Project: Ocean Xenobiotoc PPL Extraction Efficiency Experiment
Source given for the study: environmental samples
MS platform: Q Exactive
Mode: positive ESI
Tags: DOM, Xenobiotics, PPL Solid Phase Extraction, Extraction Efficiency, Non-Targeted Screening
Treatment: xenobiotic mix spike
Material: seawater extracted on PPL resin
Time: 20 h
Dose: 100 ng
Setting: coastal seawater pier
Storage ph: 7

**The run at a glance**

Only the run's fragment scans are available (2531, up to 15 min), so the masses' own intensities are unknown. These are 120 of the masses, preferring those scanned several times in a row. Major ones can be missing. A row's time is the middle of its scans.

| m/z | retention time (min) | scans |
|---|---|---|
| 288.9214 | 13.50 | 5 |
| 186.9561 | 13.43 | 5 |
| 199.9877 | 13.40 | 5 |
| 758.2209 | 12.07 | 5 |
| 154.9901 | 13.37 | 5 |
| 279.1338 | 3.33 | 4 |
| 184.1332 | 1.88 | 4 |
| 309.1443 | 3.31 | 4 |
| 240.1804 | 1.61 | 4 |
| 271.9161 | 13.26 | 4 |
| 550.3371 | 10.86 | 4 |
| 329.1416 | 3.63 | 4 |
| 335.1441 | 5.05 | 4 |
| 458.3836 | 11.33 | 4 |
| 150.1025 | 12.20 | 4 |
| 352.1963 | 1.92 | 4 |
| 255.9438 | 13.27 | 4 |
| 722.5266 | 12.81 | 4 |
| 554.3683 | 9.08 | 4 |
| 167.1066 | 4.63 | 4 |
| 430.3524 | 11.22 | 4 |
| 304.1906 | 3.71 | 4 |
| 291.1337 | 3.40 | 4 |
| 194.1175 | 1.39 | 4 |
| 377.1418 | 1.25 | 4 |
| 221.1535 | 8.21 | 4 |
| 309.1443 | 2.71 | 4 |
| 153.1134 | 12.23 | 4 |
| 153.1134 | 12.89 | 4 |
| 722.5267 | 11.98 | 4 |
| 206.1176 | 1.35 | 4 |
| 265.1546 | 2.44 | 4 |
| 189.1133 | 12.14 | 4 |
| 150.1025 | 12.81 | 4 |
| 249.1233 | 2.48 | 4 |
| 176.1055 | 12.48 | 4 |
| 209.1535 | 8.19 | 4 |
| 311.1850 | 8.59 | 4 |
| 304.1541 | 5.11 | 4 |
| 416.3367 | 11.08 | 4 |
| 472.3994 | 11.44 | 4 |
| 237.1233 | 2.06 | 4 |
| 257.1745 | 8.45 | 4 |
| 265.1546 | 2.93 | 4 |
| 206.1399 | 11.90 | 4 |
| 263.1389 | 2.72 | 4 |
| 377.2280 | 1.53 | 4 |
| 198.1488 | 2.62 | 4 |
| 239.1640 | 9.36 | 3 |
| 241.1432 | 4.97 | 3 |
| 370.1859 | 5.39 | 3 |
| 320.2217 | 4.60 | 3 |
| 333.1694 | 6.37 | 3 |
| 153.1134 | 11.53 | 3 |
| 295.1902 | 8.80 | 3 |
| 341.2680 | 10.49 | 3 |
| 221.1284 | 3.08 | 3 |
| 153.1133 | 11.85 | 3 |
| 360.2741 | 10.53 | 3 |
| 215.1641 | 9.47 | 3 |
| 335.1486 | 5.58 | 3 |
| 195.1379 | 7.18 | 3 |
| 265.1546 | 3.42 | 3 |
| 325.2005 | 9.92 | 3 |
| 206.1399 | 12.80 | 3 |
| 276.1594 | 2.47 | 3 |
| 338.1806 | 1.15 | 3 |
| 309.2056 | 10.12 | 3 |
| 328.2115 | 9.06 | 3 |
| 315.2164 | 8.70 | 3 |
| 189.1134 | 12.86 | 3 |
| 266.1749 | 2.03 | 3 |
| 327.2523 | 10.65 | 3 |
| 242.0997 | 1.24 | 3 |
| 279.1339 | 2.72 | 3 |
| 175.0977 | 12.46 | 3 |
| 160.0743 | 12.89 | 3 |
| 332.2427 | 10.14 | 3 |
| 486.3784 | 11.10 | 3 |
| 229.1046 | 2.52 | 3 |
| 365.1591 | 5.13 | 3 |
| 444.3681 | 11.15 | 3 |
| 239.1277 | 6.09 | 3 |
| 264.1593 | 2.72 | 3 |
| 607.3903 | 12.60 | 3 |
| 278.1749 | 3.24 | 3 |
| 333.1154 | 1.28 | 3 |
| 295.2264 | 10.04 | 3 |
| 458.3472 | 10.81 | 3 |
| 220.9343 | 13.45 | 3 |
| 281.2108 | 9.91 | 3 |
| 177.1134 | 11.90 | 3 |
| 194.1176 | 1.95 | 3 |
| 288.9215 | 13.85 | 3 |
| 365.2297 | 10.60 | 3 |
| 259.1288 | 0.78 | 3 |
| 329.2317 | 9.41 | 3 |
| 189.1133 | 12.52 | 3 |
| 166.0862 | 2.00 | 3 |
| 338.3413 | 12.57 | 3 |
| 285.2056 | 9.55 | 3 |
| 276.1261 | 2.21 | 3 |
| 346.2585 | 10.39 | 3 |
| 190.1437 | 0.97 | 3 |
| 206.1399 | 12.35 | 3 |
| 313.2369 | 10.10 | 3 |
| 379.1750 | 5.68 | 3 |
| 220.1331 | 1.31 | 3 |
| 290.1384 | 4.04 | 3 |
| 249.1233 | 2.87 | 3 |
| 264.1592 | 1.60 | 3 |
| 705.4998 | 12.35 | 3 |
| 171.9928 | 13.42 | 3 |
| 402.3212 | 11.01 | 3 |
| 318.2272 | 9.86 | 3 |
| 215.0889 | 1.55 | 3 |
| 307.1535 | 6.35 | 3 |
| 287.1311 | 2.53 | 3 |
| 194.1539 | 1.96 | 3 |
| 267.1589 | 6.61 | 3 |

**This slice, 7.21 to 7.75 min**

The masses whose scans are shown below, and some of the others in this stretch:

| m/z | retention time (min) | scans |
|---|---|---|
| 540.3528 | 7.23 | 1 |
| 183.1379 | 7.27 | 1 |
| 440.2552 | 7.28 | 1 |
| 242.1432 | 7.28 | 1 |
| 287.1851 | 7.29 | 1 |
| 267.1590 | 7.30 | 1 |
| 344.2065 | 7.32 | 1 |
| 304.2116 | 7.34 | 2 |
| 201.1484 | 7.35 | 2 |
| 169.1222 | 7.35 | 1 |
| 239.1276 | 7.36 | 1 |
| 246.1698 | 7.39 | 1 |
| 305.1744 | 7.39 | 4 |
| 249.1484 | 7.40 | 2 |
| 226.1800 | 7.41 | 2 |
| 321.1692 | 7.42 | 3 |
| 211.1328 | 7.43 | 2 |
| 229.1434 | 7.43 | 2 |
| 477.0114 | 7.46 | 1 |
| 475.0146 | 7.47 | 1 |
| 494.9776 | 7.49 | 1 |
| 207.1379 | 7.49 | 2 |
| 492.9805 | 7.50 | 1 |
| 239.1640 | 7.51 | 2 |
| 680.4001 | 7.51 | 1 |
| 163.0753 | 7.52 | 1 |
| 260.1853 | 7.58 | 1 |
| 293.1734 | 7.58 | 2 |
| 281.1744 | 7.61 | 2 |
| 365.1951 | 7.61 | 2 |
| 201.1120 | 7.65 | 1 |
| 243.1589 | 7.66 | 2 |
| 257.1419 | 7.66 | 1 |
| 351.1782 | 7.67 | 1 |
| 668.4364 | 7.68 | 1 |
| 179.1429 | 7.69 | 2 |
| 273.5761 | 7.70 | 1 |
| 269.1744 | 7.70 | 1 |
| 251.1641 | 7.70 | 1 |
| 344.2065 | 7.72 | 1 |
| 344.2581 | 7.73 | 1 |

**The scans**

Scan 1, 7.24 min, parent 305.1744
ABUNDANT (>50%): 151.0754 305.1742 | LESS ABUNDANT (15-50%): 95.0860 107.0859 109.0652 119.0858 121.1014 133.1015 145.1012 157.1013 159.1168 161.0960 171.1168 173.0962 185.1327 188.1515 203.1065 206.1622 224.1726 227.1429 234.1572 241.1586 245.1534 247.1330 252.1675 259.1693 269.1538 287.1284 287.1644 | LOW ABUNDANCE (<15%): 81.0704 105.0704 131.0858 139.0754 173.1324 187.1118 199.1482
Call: Ion formula probably C18H25O4+.
Assigned peaks: 81.0704 C6H9+; 95.0860 C7H11+; 105.0704 C8H9+; 107.0859 C8H11+ loss of C10H14O4; 109.0652 C7H9O+ loss of C11H16O3; 119.0858 C9H11+ loss of C9H14O4; 131.0858 C10H11+ loss of C8H14O4; 139.0754 C8H11O2+ loss of C10H14O2; 145.1012 C11H13+ loss of C7H12O4; 151.0754 C9H11O2+ loss of C9H14O2; 157.1013 C12H13+ loss of C6H12O4; 159.1168 C12H15+ loss of C6H10O4; 161.0960 C11H13O+ loss of C7H12O3; 171.1168 C13H15+ loss of C5H10O4; 173.0962 C12H13O+ loss of C6H12O3; 173.1324 C13H17+ loss of C5H8O4; 185.1327 C14H17+ loss of C4H8O4; 187.1118 C13H15O+ loss of C5H10O3; 199.1482 C15H19+ loss of C3H6O4; 203.1065 C13H15O2+ loss of C5H10O2; 227.1429 C16H19O+ loss of C2H6O3; 241.1586 C17H21O+ loss of CH2O2 + H2O; 245.1534 C16H21O2+ loss of C2H4O2; 247.1330 C15H19O3+ loss of C3H6O; 259.1693 C17H23O2+ loss of CH2O2; 269.1538 C18H21O2+ loss of 2 H2O; 287.1644 C18H23O3+ loss of H2O; 305.1742 precursor

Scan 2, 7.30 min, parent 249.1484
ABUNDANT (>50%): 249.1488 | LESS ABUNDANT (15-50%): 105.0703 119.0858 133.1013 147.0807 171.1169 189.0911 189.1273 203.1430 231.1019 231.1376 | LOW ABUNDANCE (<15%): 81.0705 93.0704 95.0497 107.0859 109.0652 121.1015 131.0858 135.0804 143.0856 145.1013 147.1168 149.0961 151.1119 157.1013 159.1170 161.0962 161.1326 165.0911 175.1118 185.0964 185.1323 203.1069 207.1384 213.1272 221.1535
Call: Composition C15H21O3+; not identified further. Likely class: Prenol lipids.
Assigned peaks: 81.0705 C6H9+ loss of C9H12O3; 93.0704 C7H9+ loss of C8H12O3; 95.0497 C6H7O+ loss of C9H14O2; 105.0703 C8H9+ loss of C7H12O3; 107.0859 C8H11+ loss of C7H10O3; 109.0652 C7H9O+ loss of C8H12O2; 119.0858 C9H11+ loss of C6H10O3; 131.0858 C10H11+ loss of C5H10O3; 135.0804 C9H11O+ loss of C6H10O2; 143.0856 C11H11+ loss of C4H10O3; 145.1013 C11H13+ loss of C4H8O3; 147.0807 C10H11O+ loss of C5H10O2; 147.1168 C11H15+ loss of C4H6O3; 149.0961 C10H13O+ loss of C5H8O2; 151.1119 C10H15O+ loss of C5H6O2; 157.1013 C12H13+ loss of C3H8O3; 159.1170 C12H15+ loss of C3H6O3; 161.0962 C11H13O+ loss of C4H8O2; 161.1326 C12H17+ loss of C3H4O3; 165.0911 C10H13O2+ loss of C5H8O; 171.1169 C13H15+ loss of C2H6O3; 175.1118 C12H15O+ loss of C3H6O2; 185.0964 C13H13O+; 185.1323 C14H17+ loss of CH2O2 + H2O; 189.0911 C12H13O2+ loss of C3H8O; 189.1273 C13H17O+ loss of C2H4O2; 203.1069 C13H15O2+ loss of C2H6O; 203.1430 C14H19O+ loss of CH2O2; 207.1384 C13H19O2+ loss of C2H2O; 213.1272 C15H17O+ loss of 2 H2O; 221.1535 C14H21O2+ loss of CO; 231.1376 C15H19O2+ loss of H2O; 249.1488 precursor

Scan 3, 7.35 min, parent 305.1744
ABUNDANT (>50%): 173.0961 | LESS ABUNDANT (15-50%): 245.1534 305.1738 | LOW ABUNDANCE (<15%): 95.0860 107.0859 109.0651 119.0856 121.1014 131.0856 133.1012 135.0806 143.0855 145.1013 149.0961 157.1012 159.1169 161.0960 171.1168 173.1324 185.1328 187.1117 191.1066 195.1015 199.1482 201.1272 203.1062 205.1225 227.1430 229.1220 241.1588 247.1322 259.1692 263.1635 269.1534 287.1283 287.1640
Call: Composition C18H25O4+; not identified further.
Assigned peaks: 109.0651 C7H9O+ loss of C11H16O3; 149.0961 C10H13O+ loss of C8H12O3; 159.1169 C12H15+ loss of C6H10O4; 161.0960 C11H13O+ loss of C7H12O3; 173.0961 C12H13O+ loss of C6H12O3; 187.1117 C13H15O+ loss of C5H10O3; 191.1066 C12H15O2+ loss of C6H10O2; 195.1015 C11H15O3+ loss of C7H10O; 201.1272 C14H17O+ loss of C4H8O3; 227.1430 C16H19O+ loss of C2H6O3; 245.1534 C16H21O2+ loss of C2H4O2; 259.1692 C17H23O2+ loss of CH2O2; 269.1534 C18H21O2+ loss of 2 H2O; 287.1640 C18H23O3+ loss of H2O; 305.1738 precursor

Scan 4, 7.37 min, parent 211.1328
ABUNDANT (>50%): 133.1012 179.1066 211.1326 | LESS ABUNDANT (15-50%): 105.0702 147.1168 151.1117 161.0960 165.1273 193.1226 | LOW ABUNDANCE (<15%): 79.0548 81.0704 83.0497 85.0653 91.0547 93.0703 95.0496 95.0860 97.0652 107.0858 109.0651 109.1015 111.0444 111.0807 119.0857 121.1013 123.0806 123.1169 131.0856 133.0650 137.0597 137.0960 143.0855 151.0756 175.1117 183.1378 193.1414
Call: Composition C12H19O3+; not identified further.
Assigned peaks: 79.0548 C6H7+ loss of C6H12O3; 81.0704 C6H9+ loss of C6H10O3; 91.0547 C7H7+ loss of C5H12O3; 93.0703 C7H9+ loss of C5H10O3; 95.0496 C6H7O+ loss of C6H12O2; 95.0860 C7H11+ loss of C5H8O3; 105.0702 C8H9+ loss of C4H10O3; 107.0858 C8H11+ loss of C4H8O3; 109.0651 C7H9O+ loss of C5H10O2; 109.1015 C8H13+ loss of C4H6O3; 111.0807 C7H11O+ loss of C5H8O2; 119.0857 C9H11+ loss of C3H8O3; 123.0806 C8H11O+ loss of C4H8O2; 123.1169 C9H15+ loss of C3H4O3; 133.0650 C9H9O+; 147.1168 C11H15+ loss of CH2O2 + H2O; 151.0756 C9H11O2+ loss of C3H8O; 151.1117 C10H15O+ loss of C2H4O2; 161.0960 C11H13O+; 165.1273 C11H17O+ loss of CH2O2; 175.1117 C12H15O+ loss of 2 H2O; 179.1066 C11H15O2+ loss of CH4O; 183.1378 C11H19O2+ loss of CO; 193.1226 C12H17O2+ loss of H2O; 211.1326 precursor

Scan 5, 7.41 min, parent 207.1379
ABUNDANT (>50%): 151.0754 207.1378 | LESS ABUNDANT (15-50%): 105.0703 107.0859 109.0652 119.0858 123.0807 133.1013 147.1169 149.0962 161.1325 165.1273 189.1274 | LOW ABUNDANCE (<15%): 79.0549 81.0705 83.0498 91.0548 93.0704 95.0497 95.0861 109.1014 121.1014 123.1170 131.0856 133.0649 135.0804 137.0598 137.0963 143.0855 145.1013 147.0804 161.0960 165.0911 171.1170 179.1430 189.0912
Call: Composition C13H19O2+; not identified further.
Assigned peaks: 79.0549 C6H7+ loss of C7H12O2; 81.0705 C6H9+ loss of C7H10O2; 83.0498 C5H7O+ loss of C8H12O; 91.0548 C7H7+ loss of C6H12O2; 93.0704 C7H9+ loss of C6H10O2; 95.0497 C6H7O+ loss of C7H12O; 95.0861 C7H11+ loss of C6H8O2; 105.0703 C8H9+ loss of C5H10O2; 107.0859 C8H11+ loss of C5H8O2; 109.0652 C7H9O+ loss of C6H10O; 109.1014 C8H13+ loss of C5H6O2; 119.0858 C9H11+ loss of C4H8O2; 123.0807 C8H11O+ loss of C5H8O; 123.1170 C9H15+ loss of C4H4O2; 131.0856 C10H11+ loss of C3H8O2; 133.0649 C9H9O+ loss of C4H10O; 135.0804 C9H11O+ loss of C4H8O; 137.0598 C8H9O2+ loss of C5H10; 137.0963 C9H13O+ loss of C4H6O; 143.0855 C11H11+; 145.1013 C11H13+ loss of C2H6O2; 147.0804 C10H11O+ loss of C3H8O; 147.1169 C11H15+ loss of C2H4O2; 149.0962 C10H13O+ loss of C3H6O; 151.0754 C9H11O2+ loss of C4H8; 161.0960 C11H13O+ loss of C2H6O; 161.1325 C12H17+ loss of CH2O2; 165.0911 C10H13O2+ loss of C3H6; 165.1273 C11H17O+ loss of C2H2O; 171.1170 C13H15+ loss of 2 H2O; 179.1430 C12H19O+ loss of CO; 189.1274 C13H17O+ loss of H2O; 207.1378 precursor

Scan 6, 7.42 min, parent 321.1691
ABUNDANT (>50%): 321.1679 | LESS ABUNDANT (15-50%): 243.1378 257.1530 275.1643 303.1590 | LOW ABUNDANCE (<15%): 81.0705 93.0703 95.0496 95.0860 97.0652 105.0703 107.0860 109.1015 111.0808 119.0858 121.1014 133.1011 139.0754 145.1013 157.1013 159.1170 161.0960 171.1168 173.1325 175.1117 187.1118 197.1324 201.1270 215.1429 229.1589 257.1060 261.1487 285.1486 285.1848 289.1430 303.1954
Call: Losses from the precursor: H2O to 303.1590, CH2O2 to 275.1643, CH2O2 + H2O to 257.1530, C6H10O5 to 159.1170. By mass alone: 173.1325 C13H17+, 171.1168 C13H15+, 161.0960 C11H13O+, 159.1170 C12H15+, 157.1013 C12H13+, 145.1013 C11H13+, 119.0858 C9H11+, 111.0808 C7H11O+, 109.1015 C8H13+, 107.0860 C8H11+, 105.0703 C8H9+, 97.0652 C6H9O+, 95.0860 C7H11+, 95.0496 C6H7O+, 93.0703 C7H9+, 81.0705 C6H9+.

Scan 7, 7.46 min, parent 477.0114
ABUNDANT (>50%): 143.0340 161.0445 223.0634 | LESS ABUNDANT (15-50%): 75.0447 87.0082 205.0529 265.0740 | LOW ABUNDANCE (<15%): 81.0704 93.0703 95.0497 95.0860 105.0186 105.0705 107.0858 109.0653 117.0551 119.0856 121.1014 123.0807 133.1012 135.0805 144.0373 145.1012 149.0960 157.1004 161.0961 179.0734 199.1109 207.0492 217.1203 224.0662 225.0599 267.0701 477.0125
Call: By mass alone: 143.0340 C6H7O4+, 105.0186 C3H5O4+, 87.0082 C3H3O3+.

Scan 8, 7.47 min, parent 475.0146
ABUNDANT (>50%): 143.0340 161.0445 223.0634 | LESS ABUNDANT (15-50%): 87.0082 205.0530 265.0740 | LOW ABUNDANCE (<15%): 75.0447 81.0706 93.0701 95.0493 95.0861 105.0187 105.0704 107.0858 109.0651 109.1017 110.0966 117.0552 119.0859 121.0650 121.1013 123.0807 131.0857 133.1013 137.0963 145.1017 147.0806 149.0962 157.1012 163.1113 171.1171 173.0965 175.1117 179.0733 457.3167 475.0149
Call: Reads as metal adduct ion.

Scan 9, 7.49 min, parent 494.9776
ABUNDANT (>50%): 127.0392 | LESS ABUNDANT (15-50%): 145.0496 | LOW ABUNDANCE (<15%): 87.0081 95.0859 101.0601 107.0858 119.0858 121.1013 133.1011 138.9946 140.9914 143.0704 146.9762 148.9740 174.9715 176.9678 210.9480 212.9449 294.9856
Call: By mass alone: 145.0496 C6H9O4+, 127.0392 C6H7O3+.

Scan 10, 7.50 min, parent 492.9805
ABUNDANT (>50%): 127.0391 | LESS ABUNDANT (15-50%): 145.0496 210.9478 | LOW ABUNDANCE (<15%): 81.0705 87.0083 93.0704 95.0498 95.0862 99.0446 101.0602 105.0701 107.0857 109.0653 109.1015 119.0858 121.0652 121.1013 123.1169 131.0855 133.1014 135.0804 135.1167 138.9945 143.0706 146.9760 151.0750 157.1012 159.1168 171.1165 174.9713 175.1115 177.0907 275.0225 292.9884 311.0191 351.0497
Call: By mass alone: 127.0391 C6H7O3+, 87.0083 C3H3O3+.

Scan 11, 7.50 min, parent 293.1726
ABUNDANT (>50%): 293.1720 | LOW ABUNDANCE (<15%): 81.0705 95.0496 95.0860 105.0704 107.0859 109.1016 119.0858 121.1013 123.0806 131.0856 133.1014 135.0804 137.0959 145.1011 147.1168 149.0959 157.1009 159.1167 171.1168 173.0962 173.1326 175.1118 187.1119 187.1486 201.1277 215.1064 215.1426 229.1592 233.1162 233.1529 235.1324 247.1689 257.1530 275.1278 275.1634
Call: Ion formula probably C15H26NaO4+. This scan alone may not settle the call.
Assigned peaks: 81.0705 C6H9+; 95.0496 C6H7O+ loss of C9H19NaO3; 95.0860 C7H11+ loss of C8H15NaO4; 105.0704 C8H9+; 107.0859 C8H11+ loss of C7H15NaO4; 109.1016 C8H13+ loss of C7H13NaO4; 119.0858 C9H11+; 123.0806 C8H11O+ loss of C7H15NaO3; 131.0856 C10H11+; 135.0804 C9H11O+; 137.0959 C9H13O+ loss of C6H13NaO3; 145.1011 C11H13+; 147.1168 C11H15+; 149.0959 C10H13O+; 157.1009 C12H13+; 159.1167 C12H15+; 171.1168 C13H15+; 173.0962 C12H13O+; 173.1326 C13H17+; 175.1118 C12H15O+; 187.1119 C13H15O+; 187.1486 C14H19+; 201.1277 C14H17O+; 233.1162 C12H18NaO3+ loss of C3H8O; 275.1634 C15H24NaO3+ loss of H2O; 293.1720 precursor

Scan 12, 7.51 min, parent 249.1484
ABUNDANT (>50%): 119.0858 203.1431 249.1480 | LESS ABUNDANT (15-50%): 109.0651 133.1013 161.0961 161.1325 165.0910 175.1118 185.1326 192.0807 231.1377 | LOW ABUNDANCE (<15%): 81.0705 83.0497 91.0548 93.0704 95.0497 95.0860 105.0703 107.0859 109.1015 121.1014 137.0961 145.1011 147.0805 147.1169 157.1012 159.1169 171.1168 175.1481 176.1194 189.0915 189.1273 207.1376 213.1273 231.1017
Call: Composition C15H21O3+; not identified further.
Assigned peaks: 81.0705 C6H9+ loss of C9H12O3; 83.0497 C5H7O+ loss of C10H14O2; 91.0548 C7H7+ loss of C8H14O3; 93.0704 C7H9+ loss of C8H12O3; 95.0497 C6H7O+ loss of C9H14O2; 95.0860 C7H11+ loss of C8H10O3; 105.0703 C8H9+ loss of C7H12O3; 107.0859 C8H11+ loss of C7H10O3; 109.0651 C7H9O+ loss of C8H12O2; 109.1015 C8H13+ loss of C7H8O3; 119.0858 C9H11+ loss of C6H10O3; 137.0961 C9H13O+ loss of C6H8O2; 145.1011 C11H13+ loss of C4H8O3; 147.0805 C10H11O+ loss of C5H10O2; 147.1169 C11H15+ loss of C4H6O3; 157.1012 C12H13+ loss of C3H8O3; 159.1169 C12H15+ loss of C3H6O3; 161.0961 C11H13O+ loss of C4H8O2; 161.1325 C12H17+ loss of C3H4O3; 165.0910 C10H13O2+ loss of C5H8O; 171.1168 C13H15+ loss of C2H6O3; 175.1118 C12H15O+ loss of C3H6O2; 175.1481 C13H19+ loss of C2H2O3; 185.1326 C14H17+ loss of CH2O2 + H2O; 189.0915 C12H13O2+ loss of C3H8O; 189.1273 C13H17O+ loss of C2H4O2; 203.1431 C14H19O+ loss of CH2O2; 207.1376 C13H19O2+ loss of C2H2O; 213.1273 C15H17O+ loss of 2 H2O; 231.1377 C15H19O2+ loss of H2O; 249.1480 precursor

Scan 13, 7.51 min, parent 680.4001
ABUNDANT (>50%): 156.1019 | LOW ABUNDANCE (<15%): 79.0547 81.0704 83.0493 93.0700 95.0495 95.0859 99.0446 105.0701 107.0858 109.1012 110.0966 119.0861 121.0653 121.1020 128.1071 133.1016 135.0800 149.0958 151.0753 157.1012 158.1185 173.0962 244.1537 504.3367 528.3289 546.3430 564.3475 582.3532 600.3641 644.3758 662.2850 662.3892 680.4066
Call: Ion formula probably C36H58NO11+.
Assigned peaks: 156.1019 C8H14NO2+; 680.4066 precursor

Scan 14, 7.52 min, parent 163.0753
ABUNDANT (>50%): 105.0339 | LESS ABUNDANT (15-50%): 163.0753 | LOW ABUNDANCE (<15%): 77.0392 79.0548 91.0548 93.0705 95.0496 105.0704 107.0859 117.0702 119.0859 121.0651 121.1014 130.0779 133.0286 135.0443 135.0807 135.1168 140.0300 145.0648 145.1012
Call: Composition C10H11O2+; not identified further.
Assigned peaks: 95.0496 C6H7O+ loss of C4H4O; 105.0339 C7H5O+ loss of C3H6O; 107.0859 C8H11+ loss of C2O2; 163.0753 precursor

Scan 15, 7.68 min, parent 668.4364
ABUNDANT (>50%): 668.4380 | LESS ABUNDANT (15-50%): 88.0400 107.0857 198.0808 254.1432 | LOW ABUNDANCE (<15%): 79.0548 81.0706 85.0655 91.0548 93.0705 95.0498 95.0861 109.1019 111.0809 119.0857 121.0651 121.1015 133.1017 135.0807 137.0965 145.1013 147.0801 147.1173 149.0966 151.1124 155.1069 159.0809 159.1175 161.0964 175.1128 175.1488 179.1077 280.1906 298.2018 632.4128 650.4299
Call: Composition C36H62NO10+; not identified further.
Assigned peaks: 79.0548 C6H7+; 81.0706 C6H9+; 85.0655 C5H9O+; 88.0400 C3H6NO2+; 91.0548 C7H7+; 93.0705 C7H9+; 95.0498 C6H7O+; 95.0861 C7H11+; 107.0857 C8H11+; 109.1019 C8H13+; 111.0809 C7H11O+; 119.0857 C9H11+; 121.0651 C8H9O+; 135.0807 C9H11O+; 137.0965 C9H13O+; 145.1013 C11H13+; 147.0801 C10H11O+; 147.1173 C11H15+; 149.0966 C10H13O+; 151.1124 C10H15O+; 155.1069 C9H15O2+; 159.0809 C11H11O+; 159.1175 C12H15+; 161.0964 C11H13O+; 175.1128 C12H15O+; 175.1488 C13H19+; 179.1077 C11H15O2+; 280.1906 C16H26NO3+; 298.2018 C16H28NO4+; 650.4299 C36H60NO9+ loss of H2O; 668.4380 precursor

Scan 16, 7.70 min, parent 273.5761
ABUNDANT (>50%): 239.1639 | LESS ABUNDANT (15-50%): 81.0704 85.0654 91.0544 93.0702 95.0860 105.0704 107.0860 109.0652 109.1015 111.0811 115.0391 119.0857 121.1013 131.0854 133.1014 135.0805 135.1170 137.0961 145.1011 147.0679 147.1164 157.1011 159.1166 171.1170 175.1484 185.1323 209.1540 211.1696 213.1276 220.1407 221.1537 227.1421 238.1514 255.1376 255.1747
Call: Unassigned.

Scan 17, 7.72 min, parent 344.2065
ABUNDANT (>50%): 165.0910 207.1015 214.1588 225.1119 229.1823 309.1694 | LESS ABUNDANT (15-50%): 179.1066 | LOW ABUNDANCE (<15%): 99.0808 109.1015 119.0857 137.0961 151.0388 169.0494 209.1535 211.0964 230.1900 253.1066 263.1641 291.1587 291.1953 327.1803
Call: Composition C17H30NO6+; not identified further.
Assigned peaks: 99.0808 C6H11O+; 109.1015 C8H13+; 119.0857 C9H11+; 137.0961 C9H13O+; 151.0388 C8H7O3+; 165.0910 C10H13O2+ loss of C7H17NO4; 169.0494 C8H9O4+ loss of C9H21NO2; 179.1066 C11H15O2+ loss of C6H15NO4; 209.1535 C13H21O2+ loss of C4H9NO4; 211.0964 C11H15O4+ loss of C6H15NO2; 214.1588 C15H20N+; 225.1119 C12H17O4+ loss of C5H13NO2; 229.1823 C16H23N+•; 230.1900 C16H24N+; 263.1641 C16H23O3+; 327.1803 C17H27O6+ loss of NH3

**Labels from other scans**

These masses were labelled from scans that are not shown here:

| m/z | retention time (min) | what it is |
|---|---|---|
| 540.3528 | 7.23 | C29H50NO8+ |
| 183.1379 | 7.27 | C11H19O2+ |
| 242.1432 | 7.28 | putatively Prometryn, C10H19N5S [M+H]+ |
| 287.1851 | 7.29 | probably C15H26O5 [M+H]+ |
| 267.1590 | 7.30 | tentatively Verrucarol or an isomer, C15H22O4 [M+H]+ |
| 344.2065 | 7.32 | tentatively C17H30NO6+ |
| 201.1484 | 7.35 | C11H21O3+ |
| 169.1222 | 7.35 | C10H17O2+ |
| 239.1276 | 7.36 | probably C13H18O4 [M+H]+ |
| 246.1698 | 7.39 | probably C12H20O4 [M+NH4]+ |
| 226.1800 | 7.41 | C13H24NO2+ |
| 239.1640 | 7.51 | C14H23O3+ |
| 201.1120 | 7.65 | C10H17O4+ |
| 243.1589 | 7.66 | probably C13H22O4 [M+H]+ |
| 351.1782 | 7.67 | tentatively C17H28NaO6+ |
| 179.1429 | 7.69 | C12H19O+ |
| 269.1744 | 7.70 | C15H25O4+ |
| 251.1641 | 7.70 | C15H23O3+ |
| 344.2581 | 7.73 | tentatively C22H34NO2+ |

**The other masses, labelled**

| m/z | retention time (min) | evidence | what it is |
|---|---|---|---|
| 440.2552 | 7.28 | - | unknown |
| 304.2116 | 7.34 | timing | probably [M+NH4]+ of the molecule that gives 287.1851 (C15H26O5) |
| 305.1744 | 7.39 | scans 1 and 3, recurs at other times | tentatively C18H25O4+ (perhaps background, or a peak's tail) |
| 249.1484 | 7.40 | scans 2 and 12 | C15H21O3+ |
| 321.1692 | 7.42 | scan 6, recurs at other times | unknown (perhaps background, or a peak's tail) |
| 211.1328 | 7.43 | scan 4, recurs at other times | C12H19O3+ (perhaps background, or a peak's tail) |
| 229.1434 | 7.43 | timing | probably [M+H]+ of the molecule that gives 246.1698 (C12H20O4) |
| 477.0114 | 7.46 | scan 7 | unknown |
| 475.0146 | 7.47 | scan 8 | probably a metal adduct ion |
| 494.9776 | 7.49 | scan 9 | unknown |
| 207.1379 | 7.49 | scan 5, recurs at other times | C13H19O2+ (perhaps background, or a peak's tail) |
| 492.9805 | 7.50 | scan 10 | unknown |
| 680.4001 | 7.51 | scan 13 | tentatively C36H58NO11+ |
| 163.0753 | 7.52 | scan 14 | C10H11O2+ |
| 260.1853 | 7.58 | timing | probably [M+NH4]+ of the molecule that gives 243.1589 (C13H22O4) |
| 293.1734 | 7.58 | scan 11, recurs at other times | tentatively C15H26NaO4+ (perhaps background, or a peak's tail) |
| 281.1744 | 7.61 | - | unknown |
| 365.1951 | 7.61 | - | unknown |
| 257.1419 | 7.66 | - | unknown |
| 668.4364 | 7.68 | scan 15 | C36H62NO10+ |
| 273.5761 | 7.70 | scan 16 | unknown |
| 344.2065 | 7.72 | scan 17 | C17H30NO6+ |

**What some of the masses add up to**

- At 7.29 min, 2 masses probably come from one molecule, C15H26O5: 287.1851 [M+H]+ and 304.2116 [M+NH4]+.
- At 7.39 min, 2 masses probably come from one molecule, C12H20O4: 246.1698 [M+NH4]+ and 229.1434 [M+H]+.
- At 7.66 min, 2 masses probably come from one molecule, C13H22O4: 243.1589 [M+H]+ and 260.1853 [M+NH4]+.